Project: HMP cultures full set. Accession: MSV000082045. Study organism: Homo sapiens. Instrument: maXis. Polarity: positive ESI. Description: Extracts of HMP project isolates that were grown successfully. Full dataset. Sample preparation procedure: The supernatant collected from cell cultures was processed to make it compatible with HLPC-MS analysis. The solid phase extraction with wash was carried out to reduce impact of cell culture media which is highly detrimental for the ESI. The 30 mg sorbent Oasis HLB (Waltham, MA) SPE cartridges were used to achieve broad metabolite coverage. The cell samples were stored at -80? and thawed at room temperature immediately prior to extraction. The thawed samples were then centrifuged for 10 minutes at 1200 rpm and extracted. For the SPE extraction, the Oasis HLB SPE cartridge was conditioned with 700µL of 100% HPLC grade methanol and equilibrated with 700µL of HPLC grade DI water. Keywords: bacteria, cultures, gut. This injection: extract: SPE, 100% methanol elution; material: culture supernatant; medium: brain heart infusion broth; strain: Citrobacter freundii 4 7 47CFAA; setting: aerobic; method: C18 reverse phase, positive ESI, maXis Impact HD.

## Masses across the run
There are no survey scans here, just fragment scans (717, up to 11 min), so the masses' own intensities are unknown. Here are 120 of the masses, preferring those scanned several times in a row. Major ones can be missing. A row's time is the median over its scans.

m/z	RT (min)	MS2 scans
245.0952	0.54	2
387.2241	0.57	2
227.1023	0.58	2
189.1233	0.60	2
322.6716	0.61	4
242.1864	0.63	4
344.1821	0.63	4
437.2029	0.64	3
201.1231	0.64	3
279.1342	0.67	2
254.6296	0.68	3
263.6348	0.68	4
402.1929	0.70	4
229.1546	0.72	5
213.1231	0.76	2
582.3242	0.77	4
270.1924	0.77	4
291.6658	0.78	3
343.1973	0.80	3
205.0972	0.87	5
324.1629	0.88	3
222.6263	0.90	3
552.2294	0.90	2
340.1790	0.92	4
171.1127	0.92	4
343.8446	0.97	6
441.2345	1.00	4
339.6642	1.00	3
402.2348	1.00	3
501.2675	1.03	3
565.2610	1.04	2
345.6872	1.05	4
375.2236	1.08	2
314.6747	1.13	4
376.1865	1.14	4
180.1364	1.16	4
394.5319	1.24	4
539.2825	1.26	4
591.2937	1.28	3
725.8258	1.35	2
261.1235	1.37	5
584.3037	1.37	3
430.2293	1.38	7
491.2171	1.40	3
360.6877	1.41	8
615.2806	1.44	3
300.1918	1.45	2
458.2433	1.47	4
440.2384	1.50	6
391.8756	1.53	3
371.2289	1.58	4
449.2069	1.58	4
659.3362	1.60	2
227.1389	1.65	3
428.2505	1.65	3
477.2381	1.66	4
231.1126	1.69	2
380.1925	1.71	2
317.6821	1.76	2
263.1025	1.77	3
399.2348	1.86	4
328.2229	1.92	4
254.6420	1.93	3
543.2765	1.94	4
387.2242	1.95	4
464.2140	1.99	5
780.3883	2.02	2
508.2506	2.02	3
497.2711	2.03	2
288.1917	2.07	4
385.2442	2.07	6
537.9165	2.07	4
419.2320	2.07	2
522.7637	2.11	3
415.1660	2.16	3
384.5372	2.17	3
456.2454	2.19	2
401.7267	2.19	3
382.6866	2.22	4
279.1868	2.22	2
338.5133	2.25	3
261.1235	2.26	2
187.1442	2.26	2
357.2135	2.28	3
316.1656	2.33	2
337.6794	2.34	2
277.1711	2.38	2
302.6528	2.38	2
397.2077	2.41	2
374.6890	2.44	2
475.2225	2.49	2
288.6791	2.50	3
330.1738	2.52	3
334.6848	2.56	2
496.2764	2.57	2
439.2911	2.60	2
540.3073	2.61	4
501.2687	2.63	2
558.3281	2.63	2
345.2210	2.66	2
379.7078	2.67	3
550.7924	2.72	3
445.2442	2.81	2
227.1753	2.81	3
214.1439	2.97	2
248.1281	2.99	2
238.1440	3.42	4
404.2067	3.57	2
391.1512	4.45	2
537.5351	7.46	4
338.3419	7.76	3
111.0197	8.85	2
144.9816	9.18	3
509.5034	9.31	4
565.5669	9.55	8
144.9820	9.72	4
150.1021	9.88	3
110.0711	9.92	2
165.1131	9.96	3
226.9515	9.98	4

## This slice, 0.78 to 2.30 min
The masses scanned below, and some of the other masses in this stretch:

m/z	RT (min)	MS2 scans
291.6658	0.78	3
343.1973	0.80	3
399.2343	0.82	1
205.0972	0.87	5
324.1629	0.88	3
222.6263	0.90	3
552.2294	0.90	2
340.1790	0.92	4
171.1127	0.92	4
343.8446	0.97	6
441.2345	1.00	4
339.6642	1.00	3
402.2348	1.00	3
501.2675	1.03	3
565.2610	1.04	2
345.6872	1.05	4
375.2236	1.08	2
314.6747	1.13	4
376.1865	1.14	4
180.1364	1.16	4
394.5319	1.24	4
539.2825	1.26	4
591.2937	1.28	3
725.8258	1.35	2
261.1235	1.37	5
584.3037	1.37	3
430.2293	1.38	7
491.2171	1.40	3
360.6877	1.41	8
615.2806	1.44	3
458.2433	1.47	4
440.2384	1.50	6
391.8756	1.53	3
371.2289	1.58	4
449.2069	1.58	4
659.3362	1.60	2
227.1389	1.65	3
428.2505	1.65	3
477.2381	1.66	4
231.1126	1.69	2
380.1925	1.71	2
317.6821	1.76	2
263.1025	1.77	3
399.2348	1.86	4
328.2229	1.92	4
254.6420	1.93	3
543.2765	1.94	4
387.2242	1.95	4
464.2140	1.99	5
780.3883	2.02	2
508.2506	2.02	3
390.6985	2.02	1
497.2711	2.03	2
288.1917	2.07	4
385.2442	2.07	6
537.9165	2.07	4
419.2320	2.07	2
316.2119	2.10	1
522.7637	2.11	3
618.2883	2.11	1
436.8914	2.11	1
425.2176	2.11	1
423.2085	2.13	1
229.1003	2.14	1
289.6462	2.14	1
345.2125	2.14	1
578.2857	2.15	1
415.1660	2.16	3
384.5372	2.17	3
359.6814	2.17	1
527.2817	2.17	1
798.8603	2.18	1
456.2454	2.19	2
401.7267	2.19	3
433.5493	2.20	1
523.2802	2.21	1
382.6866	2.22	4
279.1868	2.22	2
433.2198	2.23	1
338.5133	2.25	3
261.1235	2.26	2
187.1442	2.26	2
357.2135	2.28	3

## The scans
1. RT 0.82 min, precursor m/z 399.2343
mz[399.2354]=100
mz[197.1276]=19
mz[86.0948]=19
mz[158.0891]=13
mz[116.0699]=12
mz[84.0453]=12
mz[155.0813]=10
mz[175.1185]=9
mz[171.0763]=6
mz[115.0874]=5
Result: Likely formula C17H30N6O5 ([M+H]+, ion C17H31N6O5+). Confidence 0.95. Likely class: Polypeptides.
Fragment ions:
m/z 399.2354 C17H31N6O5+ precursor
m/z 197.1276 C10H17N2O2+
m/z 175.1185 C6H15N4O2+
m/z 171.0763 C7H11N2O3+
m/z 155.0813 C7H11N2O2+
m/z 116.0699 C5H10NO2+
m/z 86.0948 C5H12N+
m/z 84.0453 C4H6NO+
Chance of each structure for C17H30N6O5 [M+H]+:
0.42 CC(C)CC(NC(=O)C1CCC(=O)N1)C(=O)NC(CCCN=C(N)N)C(=O)O
0.26 Pyroglutamylisoleucylarginine, CCC(C)C(NC(=O)C1CCC(=O)N1)C(=O)NC(CCCN=C(N)N)C(=O)O
0.32 something else

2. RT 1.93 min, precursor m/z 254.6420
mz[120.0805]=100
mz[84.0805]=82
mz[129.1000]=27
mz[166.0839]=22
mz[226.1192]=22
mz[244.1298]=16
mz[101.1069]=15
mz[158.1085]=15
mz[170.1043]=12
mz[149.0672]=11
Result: Unknown.

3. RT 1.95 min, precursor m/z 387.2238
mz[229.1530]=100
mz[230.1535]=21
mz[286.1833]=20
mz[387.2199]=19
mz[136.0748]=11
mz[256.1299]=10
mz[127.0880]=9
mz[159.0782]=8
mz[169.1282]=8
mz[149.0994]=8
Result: Likely formula C17H30N4O6 ([M+H]+, ion C17H31N4O6+). Confidence 0.90. Likely class: Polypeptides. This scan alone may not settle the call.
Fragment ions:
m/z 387.2199 C17H31N4O6+ precursor
m/z 229.1530 C11H21N2O3+
m/z 136.0748 C8H10NO+

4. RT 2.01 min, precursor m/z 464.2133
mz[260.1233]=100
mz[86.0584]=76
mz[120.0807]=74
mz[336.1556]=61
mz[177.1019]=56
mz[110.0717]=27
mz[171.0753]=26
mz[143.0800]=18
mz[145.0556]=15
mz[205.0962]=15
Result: Tentative composition C21H30N5O7+. Confidence 0.60.
Fragment ions:
m/z 260.1233 C10H18N3O5+
m/z 205.0962 C11H13N2O2+
m/z 177.1019 C10H13N2O+
m/z 171.0753 C7H11N2O3+
m/z 143.0800 C6H11N2O2+
m/z 120.0807 C8H10N+
m/z 110.0717 C5H8N3+

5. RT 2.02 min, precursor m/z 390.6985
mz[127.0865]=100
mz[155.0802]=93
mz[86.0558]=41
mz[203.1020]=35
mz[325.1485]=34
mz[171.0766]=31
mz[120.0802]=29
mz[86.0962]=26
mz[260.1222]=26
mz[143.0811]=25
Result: By mass alone: 120.0802 C8H10N+, 86.0962 C5H12N+.

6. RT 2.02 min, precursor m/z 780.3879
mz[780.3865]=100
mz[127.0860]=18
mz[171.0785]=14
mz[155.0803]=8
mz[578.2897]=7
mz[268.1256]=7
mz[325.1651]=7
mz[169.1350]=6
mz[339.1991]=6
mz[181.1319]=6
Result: Likely formula C34H53N9O12 ([M+H]+, ion C34H54N9O12+). This scan alone may not settle the call. Confidence 0.78.
Fragment ions:
m/z 780.3865 C34H54N9O12+ precursor
m/z 181.1319 C10H17N2O+
m/z 155.0803 C7H11N2O2+
m/z 127.0860 C6H11N2O+

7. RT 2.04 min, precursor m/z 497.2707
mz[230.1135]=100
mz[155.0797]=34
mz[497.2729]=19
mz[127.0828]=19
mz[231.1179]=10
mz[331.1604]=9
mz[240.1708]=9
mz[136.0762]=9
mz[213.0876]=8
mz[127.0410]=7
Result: [M+H]+ of C22H36N6O7; a weak lead is CCC(C)C(NC(=O)C1CCCN1C(=O)CN)C(=O)N1CCCC1C(=O)NC(CC(N)=O)C(=O)O or something close to it. Confidence 0.52. Likely class: Polypeptides.
Fragment ions:
m/z 497.2729 C22H37N6O7+ precursor
m/z 331.1604 C13H23N4O6+
m/z 240.1708 C12H22N3O2+
m/z 230.1135 C9H16N3O4+
m/z 136.0762 C8H10NO+

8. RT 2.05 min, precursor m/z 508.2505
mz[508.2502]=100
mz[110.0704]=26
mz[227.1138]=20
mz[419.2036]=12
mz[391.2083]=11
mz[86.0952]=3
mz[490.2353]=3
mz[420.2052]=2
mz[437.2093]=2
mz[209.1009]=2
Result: Likely formula C22H33N7O7 ([M+H]+, ion C22H34N7O7+). Confidence 0.89. Likely class: Polypeptides.
Fragment ions:
m/z 508.2502 C22H34N7O7+ precursor
m/z 490.2353 C22H32N7O6+ loss of H2O
m/z 437.2093 C19H29N6O6+ loss of C3H5NO
m/z 419.2036 C19H27N6O5+ loss of C3H7NO2
m/z 391.2083 C18H27N6O4+
m/z 227.1138 C9H15N4O3+
m/z 110.0704 C5H8N3+
m/z 86.0952 C5H12N+
Chance of each structure for C22H33N7O7 [M+H]+:
0.12 CC(C)CC(NC(=O)CNC(=O)C1CCC(=O)N1)C(=O)NC(Cc1cnc[nH]1)C(=O)NC(C)C(=O)O (in silico)
0.07 CCC(C)C(NC(=O)CNC(=O)C1CCC(=O)N1)C(=O)NC(Cc1cnc[nH]1)C(=O)NC(C)C(=O)O (in silico)
0.81 something else

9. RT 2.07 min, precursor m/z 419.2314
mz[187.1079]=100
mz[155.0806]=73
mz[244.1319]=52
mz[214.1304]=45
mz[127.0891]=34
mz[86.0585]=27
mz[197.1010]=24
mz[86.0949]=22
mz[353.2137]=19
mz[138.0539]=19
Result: By mass alone: 86.0949 C5H12N+, 86.0585 C4H8NO+.

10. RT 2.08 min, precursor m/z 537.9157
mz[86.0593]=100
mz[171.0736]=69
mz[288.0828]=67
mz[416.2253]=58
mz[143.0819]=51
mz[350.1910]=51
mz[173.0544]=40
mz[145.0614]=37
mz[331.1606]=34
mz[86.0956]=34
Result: By mass alone: 173.0544 C6H9N2O4+, 86.0956 C5H12N+, 86.0593 C4H8NO+.

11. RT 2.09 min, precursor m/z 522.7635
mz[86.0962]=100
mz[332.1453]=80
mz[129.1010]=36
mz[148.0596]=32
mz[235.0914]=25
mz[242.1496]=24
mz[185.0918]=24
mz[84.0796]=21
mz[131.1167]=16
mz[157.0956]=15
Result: By mass alone: 86.0962 C5H12N+, 84.0796 C5H10N+.

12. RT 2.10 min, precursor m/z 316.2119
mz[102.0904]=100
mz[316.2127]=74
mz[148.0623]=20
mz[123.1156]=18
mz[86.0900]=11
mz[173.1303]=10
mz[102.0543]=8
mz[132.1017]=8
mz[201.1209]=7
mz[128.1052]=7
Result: Likely formula C16H29NO5 ([M+H]+, ion C16H30NO5+). This scan alone may not settle the call. Confidence 0.84.
Fragment ions:
m/z 316.2127 C16H30NO5+ precursor
m/z 132.1017 C6H14NO2+
m/z 123.1156 C9H15+
m/z 102.0904 C5H12NO+
m/z 102.0543 C4H8NO2+
Chance of each structure for C16H29NO5 [M+H]+:
0.09 COC(=O)CCC(=O)OCCN1C(C)(C)CC(O)CC1(C)C
0.03 CC1(C)CC(OC(=O)CCCC(=O)O)CC(C)(C)N1CCO (in silico)
0.88 something else

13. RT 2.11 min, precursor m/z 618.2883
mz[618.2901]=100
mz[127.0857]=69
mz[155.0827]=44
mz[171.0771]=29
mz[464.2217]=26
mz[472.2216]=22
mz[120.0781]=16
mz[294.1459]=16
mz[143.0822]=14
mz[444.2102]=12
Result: Likely formula C28H39N7O9 ([M+H]+, ion C28H40N7O9+). Confidence 0.91. Likely class: Polypeptides. This scan alone may not settle the call.
Fragment ions:
m/z 618.2901 C28H40N7O9+ precursor
m/z 464.2217 C20H30N7O6+
m/z 171.0771 C7H11N2O3+
m/z 127.0857 C6H11N2O+
Chance of each structure for C28H39N7O9 [M+H]+:
0.14 NCC(=O)N1CCCC1C(=O)N1CC(O)CC1C(=O)NCC(=O)NC(Cc1ccccc1)C(=O)NC(CCC(N)=O)C(=O)O (in silico)
0.86 something else

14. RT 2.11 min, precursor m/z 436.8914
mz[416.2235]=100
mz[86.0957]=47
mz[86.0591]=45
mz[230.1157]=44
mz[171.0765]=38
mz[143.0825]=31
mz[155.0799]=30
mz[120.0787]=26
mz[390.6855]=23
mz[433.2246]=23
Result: By mass alone: 86.0957 C5H12N+, 86.0591 C4H8NO+.

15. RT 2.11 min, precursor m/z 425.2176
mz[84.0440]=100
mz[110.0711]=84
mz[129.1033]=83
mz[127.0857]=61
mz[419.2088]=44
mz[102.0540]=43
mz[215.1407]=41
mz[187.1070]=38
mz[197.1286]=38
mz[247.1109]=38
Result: By mass alone: 102.0540 C4H8NO2+, 84.0440 C4H6NO+.

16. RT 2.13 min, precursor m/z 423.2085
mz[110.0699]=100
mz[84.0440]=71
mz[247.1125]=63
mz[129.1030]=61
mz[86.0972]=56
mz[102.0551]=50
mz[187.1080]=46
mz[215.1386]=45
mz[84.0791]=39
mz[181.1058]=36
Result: By mass alone: 129.1030 C6H13N2O+, 102.0551 C4H8NO2+, 86.0972 C5H12N+, 84.0440 C4H6NO+.

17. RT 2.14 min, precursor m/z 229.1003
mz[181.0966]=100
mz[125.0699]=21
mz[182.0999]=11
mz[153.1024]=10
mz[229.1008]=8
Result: [M+H]+ of C10H16N2O2S; a weak lead is cyclo(methionylpropyl), CSCCC1NC(=O)C2CCCN2C1=O or something close to it. Confidence 0.58.
Fragment ions:
m/z 229.1008 C10H17N2O2S+ precursor
m/z 181.0966 C9H13N2O2+ loss of CH4S
m/z 153.1024 C8H13N2O+ loss of C2H4OS
m/z 125.0699 C6H9N2O+

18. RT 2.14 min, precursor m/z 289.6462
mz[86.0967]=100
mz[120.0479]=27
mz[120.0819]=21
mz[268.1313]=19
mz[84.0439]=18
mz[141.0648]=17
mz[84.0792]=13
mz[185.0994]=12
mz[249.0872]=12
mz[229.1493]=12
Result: By mass alone: 86.0967 C5H12N+, 84.0439 C4H6NO+.

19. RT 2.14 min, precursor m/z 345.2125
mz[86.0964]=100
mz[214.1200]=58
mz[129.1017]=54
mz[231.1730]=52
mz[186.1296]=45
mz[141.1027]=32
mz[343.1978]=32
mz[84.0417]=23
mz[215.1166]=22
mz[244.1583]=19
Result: Likely formula C15H28N4O5 ([M+H]+, ion C15H29N4O5+). This scan alone may not settle the call. Confidence 0.86.
Fragment ions:
m/z 231.1730 C14H21N3+•
m/z 215.1166 C13H15N2O+
m/z 141.1027 C7H13N2O+
m/z 129.1017 C6H13N2O+
m/z 86.0964 C5H12N+

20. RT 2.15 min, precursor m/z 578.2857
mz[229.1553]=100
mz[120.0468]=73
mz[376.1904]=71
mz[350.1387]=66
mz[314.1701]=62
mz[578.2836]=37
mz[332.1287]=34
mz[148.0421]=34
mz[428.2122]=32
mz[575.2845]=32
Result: Likely formula C24H43N5O9S ([M+H]+, ion C24H44N5O9S+). Confidence 0.82.
Fragment ions:
m/z 578.2836 C24H44N5O9S+ precursor
m/z 350.1387 C13H24N3O6S+
m/z 314.1701 C14H24N3O5+
m/z 229.1553 C11H21N2O3+
m/z 148.0421 C5H10NO2S+
m/z 120.0468 C4H10NOS+
Chance of each structure for C24H43N5O9S [M+H]+:
0.07 CC(C)CC(NC(=O)C1CCCN1C(=O)C(CCS(C)=O)NC(=O)C(NC(=O)C(N)C(C)O)C(C)O)C(=O)O (in silico)
0.03 CCC(C)C(NC(=O)C1CCCN1C(=O)C(CCS(C)=O)NC(=O)C(NC(=O)C(N)C(C)O)C(C)O)C(=O)O (in silico)
0.90 something else

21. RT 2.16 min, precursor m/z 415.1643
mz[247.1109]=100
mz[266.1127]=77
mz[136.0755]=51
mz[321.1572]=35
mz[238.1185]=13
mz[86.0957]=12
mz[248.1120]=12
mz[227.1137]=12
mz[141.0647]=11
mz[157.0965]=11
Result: Likely formula C17H26N4O6S ([M+H]+, ion C17H27N4O6S+). Confidence 0.90. Likely class: Polypeptides.
Fragment ions:
m/z 266.1127 C12H16N3O4+
m/z 247.1109 C10H19N2O3S+
m/z 238.1185 C11H16N3O3+
m/z 227.1137 C9H15N4O3+
m/z 157.0965 C7H13N2O2+
m/z 141.0647 C6H9N2O2+
m/z 136.0755 C8H10NO+
m/z 86.0957 C5H12N+
Chance of each structure for C17H26N4O6S [M+H]+:
0.14 CSCCC(NC(=O)C1CCCN1C(=O)CNC(=O)C1CCC(=O)N1)C(=O)O (in silico)
0.86 something else

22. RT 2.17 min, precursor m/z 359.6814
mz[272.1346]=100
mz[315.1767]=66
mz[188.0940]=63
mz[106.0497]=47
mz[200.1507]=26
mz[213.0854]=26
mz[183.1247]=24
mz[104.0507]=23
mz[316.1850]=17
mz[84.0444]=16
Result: By mass alone: 106.0497 C3H8NO3+, 84.0444 C4H6NO+.

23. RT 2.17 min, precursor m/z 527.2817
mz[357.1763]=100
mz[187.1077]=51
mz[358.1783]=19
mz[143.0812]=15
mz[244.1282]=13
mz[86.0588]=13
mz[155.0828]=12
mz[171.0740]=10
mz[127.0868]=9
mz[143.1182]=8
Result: Likely formula C23H38N6O8 ([M+H]+, ion C23H39N6O8+). Confidence 0.94.
Fragment ions:
m/z 357.1763 C15H25N4O6+
m/z 244.1282 C10H18N3O4+
m/z 187.1077 C8H15N2O3+
m/z 143.1182 C7H15N2O+
m/z 143.0812 C6H11N2O2+
m/z 127.0868 C6H11N2O+
m/z 86.0588 C4H8NO+
Chance of each structure for C23H38N6O8 [M+H]+:
0.08 CC(C)CC(NC(=O)CN)C(=O)N1CC(O)CC1C(=O)NCC(=O)N1CCCC1C(=O)NC(C)C(=O)O (in silico)
0.04 CCC(C)C(NC(=O)CN)C(=O)N1CC(O)CC1C(=O)NCC(=O)N1CCCC1C(=O)NC(C)C(=O)O (in silico)
0.88 something else

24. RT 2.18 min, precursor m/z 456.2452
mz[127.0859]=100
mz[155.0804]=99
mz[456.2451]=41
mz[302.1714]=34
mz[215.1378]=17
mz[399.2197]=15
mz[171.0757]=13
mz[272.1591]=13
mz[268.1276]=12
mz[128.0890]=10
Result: Likely formula C20H33N5O7 ([M+H]+, ion C20H34N5O7+). Confidence 0.93. Likely class: Polypeptides.
Fragment ions:
m/z 456.2451 C20H34N5O7+ precursor
m/z 399.2197 C18H31N4O6+ loss of C2H3NO
m/z 272.1591 C12H22N3O4+
m/z 268.1276 C12H18N3O4+
m/z 215.1378 C10H19N2O3+
m/z 171.0757 C7H11N2O3+
m/z 155.0804 C7H11N2O2+
m/z 127.0859 C6H11N2O+

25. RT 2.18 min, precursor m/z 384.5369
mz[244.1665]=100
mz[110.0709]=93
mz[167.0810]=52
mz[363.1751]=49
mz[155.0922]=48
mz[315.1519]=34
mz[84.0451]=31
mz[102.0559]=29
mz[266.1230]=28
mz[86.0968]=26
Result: By mass alone: 86.0968 C5H12N+, 84.0451 C4H6NO+.

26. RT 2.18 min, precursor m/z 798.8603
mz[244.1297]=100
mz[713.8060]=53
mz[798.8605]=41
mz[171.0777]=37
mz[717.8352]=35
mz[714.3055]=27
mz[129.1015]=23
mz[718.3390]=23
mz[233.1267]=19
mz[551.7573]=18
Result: Unassigned.

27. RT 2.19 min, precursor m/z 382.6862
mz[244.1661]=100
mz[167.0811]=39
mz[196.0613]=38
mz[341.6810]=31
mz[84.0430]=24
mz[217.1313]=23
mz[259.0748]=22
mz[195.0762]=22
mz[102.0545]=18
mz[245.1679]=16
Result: By mass alone: 102.0545 C4H8NO2+.

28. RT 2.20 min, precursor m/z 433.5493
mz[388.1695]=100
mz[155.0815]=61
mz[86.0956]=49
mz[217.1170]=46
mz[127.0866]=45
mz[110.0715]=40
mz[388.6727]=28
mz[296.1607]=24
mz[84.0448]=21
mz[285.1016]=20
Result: By mass alone: 86.0956 C5H12N+, 84.0448 C4H6NO+.

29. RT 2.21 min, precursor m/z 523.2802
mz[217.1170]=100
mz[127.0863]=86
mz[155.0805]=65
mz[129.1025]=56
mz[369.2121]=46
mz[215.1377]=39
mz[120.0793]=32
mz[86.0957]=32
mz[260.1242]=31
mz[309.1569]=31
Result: By mass alone: 129.1025 C6H13N2O+, 86.0957 C5H12N+. Tentative formulas, best first: C30H39N2O6+ 0.11.

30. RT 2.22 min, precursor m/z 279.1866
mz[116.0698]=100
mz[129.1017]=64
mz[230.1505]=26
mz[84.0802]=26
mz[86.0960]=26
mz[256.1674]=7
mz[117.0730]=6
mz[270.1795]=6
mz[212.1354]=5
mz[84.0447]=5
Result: Tentative composition C19H23N2+. This scan alone may not settle the call. Much of the strong signal is not assigned to this ion.

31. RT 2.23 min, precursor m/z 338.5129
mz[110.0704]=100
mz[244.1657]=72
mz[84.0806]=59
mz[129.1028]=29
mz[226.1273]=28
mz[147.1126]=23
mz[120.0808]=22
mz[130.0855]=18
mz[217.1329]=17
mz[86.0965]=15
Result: By mass alone: 129.1028 C6H13N2O+, 120.0808 C8H10N+, 86.0965 C5H12N+, 84.0806 C5H10N+.

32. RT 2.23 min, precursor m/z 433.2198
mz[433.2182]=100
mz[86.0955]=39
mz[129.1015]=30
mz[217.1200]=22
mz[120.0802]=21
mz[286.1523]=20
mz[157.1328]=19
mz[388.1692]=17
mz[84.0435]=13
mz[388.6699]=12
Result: Tentative composition C20H29N6O5+. Confidence 0.58.
Fragment ions:
m/z 433.2182 C20H29N6O5+ precursor
m/z 157.1328 C8H17N2O+
m/z 129.1015 C6H13N2O+
m/z 120.0802 C8H10N+
m/z 86.0955 C5H12N+
m/z 84.0435 C4H6NO+

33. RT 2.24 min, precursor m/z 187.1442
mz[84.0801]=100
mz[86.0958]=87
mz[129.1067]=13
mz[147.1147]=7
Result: Likely formula C9H18N2O2 ([M+H]+, ion C9H19N2O2+). Confidence 0.82. Likely class: Carboxylic acids and derivatives.
Fragment ions:
m/z 86.0958 C5H12N+
m/z 84.0801 C5H10N+

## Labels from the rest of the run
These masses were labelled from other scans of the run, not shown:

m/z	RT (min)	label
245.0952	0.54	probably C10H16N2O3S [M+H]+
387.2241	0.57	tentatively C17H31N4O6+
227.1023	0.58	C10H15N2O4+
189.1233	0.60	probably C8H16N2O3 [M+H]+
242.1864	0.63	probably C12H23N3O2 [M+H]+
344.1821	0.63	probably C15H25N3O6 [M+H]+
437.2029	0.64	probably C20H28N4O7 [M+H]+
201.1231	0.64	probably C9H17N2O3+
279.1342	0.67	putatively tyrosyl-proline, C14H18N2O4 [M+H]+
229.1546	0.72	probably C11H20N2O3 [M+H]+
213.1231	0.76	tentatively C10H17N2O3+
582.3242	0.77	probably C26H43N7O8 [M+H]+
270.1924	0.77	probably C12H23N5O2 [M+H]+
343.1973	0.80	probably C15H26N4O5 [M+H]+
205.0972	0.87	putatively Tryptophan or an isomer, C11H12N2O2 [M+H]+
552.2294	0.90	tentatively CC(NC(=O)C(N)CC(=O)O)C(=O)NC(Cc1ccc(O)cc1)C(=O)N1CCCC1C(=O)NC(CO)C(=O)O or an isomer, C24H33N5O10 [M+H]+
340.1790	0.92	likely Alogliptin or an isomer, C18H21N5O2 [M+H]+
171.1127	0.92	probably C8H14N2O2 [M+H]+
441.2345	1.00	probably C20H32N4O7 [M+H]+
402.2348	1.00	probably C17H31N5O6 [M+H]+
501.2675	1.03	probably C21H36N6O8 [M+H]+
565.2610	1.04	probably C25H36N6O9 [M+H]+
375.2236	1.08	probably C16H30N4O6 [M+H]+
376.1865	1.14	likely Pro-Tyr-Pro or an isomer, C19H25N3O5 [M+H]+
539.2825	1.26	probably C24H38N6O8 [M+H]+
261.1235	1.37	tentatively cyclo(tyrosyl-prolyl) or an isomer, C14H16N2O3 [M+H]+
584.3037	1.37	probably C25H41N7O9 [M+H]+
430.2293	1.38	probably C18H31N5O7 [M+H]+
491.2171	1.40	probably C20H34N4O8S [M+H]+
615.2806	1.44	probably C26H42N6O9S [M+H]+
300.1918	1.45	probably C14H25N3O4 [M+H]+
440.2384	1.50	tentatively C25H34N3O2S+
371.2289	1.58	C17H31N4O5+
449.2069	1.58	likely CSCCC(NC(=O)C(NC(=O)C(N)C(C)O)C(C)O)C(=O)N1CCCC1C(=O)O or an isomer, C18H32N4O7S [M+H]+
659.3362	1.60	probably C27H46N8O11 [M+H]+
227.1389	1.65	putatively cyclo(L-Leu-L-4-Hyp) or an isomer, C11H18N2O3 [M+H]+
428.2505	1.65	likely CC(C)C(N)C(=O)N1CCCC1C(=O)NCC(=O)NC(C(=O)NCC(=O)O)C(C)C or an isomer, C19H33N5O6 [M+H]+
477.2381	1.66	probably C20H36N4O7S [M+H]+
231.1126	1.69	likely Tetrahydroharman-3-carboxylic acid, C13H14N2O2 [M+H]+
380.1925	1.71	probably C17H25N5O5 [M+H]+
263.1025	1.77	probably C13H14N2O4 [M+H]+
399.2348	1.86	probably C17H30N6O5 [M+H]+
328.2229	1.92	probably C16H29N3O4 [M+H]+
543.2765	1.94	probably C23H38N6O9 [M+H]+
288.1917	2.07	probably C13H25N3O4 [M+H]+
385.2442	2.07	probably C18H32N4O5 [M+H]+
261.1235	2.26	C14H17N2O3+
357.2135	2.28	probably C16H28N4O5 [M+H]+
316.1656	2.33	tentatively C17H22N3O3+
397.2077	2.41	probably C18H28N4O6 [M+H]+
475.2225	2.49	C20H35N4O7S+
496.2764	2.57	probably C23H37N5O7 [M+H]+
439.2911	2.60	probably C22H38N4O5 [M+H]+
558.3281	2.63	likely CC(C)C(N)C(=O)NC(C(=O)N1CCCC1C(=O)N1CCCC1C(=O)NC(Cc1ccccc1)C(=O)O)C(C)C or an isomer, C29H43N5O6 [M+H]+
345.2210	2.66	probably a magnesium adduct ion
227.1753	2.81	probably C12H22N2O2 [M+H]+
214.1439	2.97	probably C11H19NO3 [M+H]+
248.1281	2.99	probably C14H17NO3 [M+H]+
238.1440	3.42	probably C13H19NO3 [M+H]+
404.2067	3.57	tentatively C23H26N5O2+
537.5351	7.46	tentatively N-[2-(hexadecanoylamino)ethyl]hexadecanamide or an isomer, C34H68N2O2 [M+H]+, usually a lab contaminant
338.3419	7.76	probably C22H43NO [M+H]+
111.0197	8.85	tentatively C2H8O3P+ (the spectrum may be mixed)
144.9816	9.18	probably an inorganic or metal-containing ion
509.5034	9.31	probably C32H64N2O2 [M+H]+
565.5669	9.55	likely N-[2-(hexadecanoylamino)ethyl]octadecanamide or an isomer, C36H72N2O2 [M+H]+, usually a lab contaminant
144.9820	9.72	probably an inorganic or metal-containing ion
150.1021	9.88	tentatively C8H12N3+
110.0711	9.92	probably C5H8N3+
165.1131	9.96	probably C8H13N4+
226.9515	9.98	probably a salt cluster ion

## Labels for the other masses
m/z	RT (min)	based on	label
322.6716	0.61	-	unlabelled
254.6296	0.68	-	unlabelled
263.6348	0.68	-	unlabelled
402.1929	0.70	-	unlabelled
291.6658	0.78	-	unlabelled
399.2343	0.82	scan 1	probably C17H30N6O5 [M+H]+
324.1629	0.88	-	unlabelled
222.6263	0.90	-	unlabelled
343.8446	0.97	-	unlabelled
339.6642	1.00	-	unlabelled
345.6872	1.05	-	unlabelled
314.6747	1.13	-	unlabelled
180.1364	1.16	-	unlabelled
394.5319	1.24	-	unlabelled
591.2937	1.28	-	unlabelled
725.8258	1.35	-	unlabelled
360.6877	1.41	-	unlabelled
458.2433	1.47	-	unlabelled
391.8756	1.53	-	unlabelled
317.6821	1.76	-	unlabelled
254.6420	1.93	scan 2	unlabelled
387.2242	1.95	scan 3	probably C17H30N4O6 [M+H]+
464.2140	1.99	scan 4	tentatively C21H30N5O7+
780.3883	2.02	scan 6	probably C34H53N9O12 [M+H]+
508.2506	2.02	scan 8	probably C22H33N7O7 [M+H]+
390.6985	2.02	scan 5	unlabelled
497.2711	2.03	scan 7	tentatively CCC(C)C(NC(=O)C1CCCN1C(=O)CN)C(=O)N1CCCC1C(=O)NC(CC(N)=O)C(=O)O or an isomer, C22H36N6O7 [M+H]+
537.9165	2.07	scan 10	unlabelled
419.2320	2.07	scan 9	unlabelled
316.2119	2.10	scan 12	probably C16H29NO5 [M+H]+
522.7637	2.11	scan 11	unlabelled
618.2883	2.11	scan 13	probably C28H39N7O9 [M+H]+
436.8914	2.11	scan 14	unlabelled
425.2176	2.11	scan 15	unlabelled
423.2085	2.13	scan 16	unlabelled
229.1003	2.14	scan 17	tentatively cyclo(methionylpropyl) or an isomer, C10H16N2O2S [M+H]+
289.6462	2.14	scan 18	unlabelled
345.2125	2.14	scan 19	probably C15H28N4O5 [M+H]+
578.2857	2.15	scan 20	probably C24H43N5O9S [M+H]+
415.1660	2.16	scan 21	probably C17H26N4O6S [M+H]+
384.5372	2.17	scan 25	unlabelled
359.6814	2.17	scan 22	unlabelled
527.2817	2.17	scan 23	probably C23H38N6O8 [M+H]+
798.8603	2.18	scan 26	unlabelled
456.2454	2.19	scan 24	probably C20H33N5O7 [M+H]+
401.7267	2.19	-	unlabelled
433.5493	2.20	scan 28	unlabelled
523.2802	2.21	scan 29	unlabelled
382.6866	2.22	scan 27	unlabelled
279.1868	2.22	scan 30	tentatively C19H23N2+ (the spectrum may be mixed)
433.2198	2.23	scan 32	tentatively C20H29N6O5+
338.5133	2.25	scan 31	unlabelled
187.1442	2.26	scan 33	probably C9H18N2O2 [M+H]+
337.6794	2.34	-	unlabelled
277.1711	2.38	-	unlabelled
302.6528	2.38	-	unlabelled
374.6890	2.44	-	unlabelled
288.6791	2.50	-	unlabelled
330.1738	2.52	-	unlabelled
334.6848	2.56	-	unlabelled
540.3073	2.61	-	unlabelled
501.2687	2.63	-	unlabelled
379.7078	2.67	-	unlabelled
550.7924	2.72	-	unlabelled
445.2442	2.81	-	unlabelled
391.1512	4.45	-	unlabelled